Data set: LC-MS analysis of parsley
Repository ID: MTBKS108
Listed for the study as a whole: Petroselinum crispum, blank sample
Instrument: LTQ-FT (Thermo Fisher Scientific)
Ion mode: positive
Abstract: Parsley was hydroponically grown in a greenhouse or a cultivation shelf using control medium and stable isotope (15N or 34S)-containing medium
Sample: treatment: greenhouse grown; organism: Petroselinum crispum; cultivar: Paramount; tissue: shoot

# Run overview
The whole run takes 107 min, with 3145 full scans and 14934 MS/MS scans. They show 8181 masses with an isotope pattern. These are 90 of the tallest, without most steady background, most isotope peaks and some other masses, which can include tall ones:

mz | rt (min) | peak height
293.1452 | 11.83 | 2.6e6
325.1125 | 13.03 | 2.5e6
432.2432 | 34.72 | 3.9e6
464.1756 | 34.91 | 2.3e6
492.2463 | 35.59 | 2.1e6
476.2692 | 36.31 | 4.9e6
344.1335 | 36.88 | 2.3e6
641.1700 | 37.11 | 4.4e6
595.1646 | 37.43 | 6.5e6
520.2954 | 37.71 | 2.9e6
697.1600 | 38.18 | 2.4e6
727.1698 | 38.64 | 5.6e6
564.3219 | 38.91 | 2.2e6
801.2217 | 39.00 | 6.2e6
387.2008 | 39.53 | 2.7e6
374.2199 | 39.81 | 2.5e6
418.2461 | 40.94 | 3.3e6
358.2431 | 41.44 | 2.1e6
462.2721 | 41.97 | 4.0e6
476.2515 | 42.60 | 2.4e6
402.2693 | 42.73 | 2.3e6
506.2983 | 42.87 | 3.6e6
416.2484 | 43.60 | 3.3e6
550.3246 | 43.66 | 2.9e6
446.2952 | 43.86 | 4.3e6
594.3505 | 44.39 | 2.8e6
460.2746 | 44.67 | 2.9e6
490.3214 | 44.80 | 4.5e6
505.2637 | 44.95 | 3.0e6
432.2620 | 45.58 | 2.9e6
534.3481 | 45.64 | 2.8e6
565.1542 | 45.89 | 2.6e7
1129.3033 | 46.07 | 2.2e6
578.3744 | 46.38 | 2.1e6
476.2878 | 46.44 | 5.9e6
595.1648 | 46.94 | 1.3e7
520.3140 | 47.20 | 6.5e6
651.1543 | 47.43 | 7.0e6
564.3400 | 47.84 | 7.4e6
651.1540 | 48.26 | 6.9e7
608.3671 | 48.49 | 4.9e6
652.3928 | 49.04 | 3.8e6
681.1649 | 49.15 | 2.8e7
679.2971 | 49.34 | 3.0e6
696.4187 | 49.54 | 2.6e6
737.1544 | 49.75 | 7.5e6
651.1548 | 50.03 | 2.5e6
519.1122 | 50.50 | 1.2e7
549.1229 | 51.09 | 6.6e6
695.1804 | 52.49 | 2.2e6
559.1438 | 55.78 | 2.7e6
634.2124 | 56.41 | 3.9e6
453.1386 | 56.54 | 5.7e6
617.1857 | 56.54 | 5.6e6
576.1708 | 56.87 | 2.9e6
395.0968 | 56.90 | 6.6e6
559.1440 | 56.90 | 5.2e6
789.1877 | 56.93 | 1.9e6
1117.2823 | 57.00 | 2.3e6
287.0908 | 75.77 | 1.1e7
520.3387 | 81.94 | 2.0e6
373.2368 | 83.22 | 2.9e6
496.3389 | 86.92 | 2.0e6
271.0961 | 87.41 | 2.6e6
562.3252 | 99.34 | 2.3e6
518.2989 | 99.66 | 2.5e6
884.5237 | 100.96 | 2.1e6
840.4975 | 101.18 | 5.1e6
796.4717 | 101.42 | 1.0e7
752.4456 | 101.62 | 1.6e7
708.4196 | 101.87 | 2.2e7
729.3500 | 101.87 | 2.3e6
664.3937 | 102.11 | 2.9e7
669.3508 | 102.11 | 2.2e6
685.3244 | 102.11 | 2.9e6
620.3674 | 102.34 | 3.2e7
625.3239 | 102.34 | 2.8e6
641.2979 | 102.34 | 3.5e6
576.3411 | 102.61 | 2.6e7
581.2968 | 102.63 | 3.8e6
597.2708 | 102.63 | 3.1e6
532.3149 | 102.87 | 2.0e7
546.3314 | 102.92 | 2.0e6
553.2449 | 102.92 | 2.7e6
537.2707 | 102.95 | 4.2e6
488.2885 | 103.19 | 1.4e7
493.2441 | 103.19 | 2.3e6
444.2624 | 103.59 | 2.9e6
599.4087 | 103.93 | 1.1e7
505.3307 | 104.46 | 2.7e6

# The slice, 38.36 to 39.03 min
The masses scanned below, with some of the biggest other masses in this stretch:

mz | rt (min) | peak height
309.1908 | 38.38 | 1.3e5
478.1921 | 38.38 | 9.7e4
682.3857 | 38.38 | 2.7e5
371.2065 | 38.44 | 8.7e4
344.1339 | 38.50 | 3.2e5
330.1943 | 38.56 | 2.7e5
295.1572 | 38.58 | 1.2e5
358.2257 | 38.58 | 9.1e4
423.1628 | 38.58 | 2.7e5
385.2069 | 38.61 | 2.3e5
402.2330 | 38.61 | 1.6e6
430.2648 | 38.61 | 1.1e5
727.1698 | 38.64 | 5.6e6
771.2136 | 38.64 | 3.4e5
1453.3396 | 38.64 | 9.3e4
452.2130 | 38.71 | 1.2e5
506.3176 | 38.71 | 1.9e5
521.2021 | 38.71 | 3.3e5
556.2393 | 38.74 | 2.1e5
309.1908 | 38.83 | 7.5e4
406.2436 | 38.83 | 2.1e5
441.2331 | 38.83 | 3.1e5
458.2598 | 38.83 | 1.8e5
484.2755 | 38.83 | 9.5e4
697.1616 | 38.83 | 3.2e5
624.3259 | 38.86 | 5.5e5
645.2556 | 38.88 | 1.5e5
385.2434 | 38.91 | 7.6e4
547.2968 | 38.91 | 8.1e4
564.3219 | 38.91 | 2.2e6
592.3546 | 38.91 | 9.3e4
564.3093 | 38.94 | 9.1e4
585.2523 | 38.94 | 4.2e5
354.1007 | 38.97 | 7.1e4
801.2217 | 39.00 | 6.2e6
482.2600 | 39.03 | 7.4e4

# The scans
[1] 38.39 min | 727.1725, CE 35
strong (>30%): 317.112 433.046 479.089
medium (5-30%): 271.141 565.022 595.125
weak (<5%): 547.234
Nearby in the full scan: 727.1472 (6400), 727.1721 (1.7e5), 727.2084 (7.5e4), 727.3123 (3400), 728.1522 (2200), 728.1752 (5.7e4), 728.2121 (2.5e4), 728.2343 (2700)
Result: Ranked ion formulas (unconfirmed): C23H41N2O20P2+, score 0.10. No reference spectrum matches.

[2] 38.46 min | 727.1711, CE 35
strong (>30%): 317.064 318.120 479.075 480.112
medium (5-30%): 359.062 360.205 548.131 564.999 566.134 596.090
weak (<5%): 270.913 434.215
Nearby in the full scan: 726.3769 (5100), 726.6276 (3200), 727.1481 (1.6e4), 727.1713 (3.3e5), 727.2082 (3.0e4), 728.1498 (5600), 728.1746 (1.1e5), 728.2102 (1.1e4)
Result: No formula scored well. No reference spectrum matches.

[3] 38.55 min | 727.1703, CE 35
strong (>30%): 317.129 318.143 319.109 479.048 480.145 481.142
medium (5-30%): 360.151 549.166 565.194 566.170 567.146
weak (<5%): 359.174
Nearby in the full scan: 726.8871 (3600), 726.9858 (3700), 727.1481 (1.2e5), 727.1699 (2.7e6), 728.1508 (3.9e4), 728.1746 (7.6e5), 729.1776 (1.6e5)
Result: Composition C31H35O20+; not identified further. This scan alone may not settle the call.

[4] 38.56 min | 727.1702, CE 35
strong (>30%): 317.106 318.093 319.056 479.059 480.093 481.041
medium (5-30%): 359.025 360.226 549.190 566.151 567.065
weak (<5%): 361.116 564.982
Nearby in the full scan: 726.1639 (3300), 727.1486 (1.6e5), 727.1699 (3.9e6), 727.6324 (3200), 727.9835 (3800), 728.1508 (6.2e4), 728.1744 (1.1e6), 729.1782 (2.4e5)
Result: Composition C31H35O20+; not identified further. This scan alone may not settle the call.

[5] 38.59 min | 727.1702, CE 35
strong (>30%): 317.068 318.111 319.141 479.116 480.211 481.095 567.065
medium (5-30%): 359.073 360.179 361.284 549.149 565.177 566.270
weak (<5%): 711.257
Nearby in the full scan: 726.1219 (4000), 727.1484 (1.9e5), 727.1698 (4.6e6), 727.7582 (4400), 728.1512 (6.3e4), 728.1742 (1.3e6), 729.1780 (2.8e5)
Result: Composition C31H35O20+; not identified further. This scan alone may not settle the call.

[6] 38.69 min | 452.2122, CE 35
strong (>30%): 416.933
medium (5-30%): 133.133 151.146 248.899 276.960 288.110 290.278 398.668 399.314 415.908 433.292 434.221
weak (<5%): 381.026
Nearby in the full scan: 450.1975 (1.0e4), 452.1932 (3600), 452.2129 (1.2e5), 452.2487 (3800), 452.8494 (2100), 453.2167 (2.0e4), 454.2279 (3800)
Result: Tentative composition C19H34NO11+. Much of the strong signal is not assigned to this ion.

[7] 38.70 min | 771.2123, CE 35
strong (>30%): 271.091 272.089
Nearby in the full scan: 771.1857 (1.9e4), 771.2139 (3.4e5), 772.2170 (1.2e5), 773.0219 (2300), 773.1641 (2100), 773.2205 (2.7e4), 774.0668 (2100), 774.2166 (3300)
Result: Tentative composition C37H39O18+. This scan alone may not settle the call. Much of the strong signal is not assigned to this ion.

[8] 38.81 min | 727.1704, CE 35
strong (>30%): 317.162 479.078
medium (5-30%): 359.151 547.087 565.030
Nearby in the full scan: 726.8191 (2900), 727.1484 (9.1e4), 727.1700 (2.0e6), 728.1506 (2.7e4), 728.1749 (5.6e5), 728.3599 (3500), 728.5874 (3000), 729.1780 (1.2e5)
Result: Tentative composition C31H35O20+. This scan alone may not settle the call.

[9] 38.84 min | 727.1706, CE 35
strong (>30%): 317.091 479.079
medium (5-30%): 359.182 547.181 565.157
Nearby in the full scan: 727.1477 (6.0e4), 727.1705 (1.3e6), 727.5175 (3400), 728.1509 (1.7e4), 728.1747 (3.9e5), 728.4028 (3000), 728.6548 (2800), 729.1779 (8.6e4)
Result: Composition C31H35O20+; not identified further. This scan alone may not settle the call. Much of the strong signal is not assigned to this ion.

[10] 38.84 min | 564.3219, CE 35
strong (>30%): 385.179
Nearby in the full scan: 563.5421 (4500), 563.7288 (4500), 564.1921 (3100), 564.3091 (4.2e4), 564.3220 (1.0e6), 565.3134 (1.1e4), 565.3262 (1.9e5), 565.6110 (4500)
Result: Ranked ion formulas (unconfirmed): C27H52NO7P2+, score 0.30. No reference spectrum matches.

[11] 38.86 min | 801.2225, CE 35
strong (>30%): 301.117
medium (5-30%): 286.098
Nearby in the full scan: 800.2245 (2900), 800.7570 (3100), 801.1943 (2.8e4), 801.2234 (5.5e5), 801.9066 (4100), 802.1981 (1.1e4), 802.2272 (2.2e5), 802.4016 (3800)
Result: Composition C38H41O19+; not identified further. This scan alone may not settle the call. Much of the strong signal is not assigned to this ion.

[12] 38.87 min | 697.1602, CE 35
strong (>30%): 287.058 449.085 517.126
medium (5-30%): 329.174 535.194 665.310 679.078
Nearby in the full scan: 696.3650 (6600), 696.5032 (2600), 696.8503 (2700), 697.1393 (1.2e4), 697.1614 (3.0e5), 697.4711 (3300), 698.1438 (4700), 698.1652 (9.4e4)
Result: Tentative composition C30H33O19+. This scan alone may not settle the call. Much of the strong signal is not assigned to this ion.

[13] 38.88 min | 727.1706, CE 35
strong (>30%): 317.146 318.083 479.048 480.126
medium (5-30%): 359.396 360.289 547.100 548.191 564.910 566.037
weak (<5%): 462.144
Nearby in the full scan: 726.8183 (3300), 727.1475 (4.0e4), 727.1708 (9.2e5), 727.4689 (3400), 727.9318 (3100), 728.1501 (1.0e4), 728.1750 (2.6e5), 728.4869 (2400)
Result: Composition C31H35O20+; not identified further. This scan alone may not settle the call.

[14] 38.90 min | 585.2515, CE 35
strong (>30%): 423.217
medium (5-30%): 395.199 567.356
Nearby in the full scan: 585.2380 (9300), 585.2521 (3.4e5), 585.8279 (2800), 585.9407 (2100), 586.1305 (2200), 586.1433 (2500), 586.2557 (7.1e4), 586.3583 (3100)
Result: Ranked ion formulas (unconfirmed): C22H42N4O12P+, score 0.32. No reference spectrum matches.

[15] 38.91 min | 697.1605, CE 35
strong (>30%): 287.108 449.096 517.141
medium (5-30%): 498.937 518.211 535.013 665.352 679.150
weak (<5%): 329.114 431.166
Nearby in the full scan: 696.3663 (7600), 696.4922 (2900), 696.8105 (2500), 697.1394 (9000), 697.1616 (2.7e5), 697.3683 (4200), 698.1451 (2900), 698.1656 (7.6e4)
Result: Tentative composition C30H33O19+. This scan alone may not settle the call.

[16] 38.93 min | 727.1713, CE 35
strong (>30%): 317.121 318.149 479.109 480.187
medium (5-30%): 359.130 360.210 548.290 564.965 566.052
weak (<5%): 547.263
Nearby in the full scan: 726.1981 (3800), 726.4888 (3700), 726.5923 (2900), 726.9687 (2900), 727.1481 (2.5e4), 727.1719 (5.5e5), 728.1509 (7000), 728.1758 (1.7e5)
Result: Composition C31H35O20+; not identified further. This scan alone may not settle the call.

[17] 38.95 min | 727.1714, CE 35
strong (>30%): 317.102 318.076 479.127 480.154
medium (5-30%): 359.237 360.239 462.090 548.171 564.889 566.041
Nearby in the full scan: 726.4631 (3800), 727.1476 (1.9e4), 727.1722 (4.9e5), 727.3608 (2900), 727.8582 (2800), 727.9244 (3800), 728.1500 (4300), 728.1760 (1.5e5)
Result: Composition C31H35O20+; not identified further. This scan alone may not settle the call.

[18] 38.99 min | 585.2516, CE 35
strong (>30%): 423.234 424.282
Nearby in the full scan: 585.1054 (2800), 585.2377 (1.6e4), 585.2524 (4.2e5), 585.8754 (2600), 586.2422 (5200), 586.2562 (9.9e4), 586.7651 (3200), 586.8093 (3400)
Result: Ranked ion formulas (unconfirmed): C22H42N4O12P+, score 0.29. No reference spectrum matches.

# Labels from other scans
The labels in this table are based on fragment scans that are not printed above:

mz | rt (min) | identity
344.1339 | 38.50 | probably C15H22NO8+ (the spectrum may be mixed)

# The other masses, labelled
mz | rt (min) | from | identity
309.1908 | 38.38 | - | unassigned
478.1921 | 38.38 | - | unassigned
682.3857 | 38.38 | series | likely a PEG-type polymer or detergent, in a series with steps of C2H4O
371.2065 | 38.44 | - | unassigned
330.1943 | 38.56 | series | likely a PEG-type polymer or detergent, in a series with steps of C2H4O
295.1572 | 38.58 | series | likely a PEG-type polymer or detergent, in a series with steps of C2H4O
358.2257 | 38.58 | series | likely a PEG-type polymer or detergent, in a series with steps of C2H4O
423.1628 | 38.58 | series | likely a PEG-type polymer or detergent, in a series with steps of C2H4O
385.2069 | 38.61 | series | likely a PEG-type polymer or detergent, in a series with steps of C2H4O
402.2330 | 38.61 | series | likely a PEG-type polymer or detergent, in a series with steps of C2H4O
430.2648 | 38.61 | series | likely a PEG-type polymer or detergent, in a series with steps of C2H4O
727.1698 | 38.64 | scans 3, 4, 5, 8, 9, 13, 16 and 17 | probably C31H35O20+
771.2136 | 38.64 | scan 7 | tentatively C37H39O18+ (the spectrum may be mixed)
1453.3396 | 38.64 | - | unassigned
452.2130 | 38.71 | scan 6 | tentatively C19H34NO11+ (the spectrum may be mixed)
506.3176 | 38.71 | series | likely a PEG-type polymer or detergent, in a series with steps of C2H4O
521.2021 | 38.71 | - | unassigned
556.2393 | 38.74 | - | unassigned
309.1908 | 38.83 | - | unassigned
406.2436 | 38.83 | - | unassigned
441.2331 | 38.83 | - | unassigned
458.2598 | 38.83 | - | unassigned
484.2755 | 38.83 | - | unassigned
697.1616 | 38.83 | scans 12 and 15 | tentatively C30H33O19+ (the spectrum may be mixed)
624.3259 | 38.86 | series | likely a PEG-type polymer or detergent, in a series with steps of C2H4O
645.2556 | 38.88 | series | likely a PEG-type polymer or detergent, in a series with steps of C2H4O
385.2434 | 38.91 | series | likely a PEG-type polymer or detergent, in a series with steps of C2H4O
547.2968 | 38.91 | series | likely a PEG-type polymer or detergent, in a series with steps of C2H4O
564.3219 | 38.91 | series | likely a PEG-type polymer or detergent, in a series with steps of C2H4O
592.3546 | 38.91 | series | likely a PEG-type polymer or detergent, in a series with steps of C2H4O
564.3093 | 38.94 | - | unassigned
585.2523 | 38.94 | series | likely a PEG-type polymer or detergent, in a series with steps of C2H4O
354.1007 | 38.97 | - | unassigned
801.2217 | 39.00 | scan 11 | probably C38H41O19+ (the spectrum may be mixed)
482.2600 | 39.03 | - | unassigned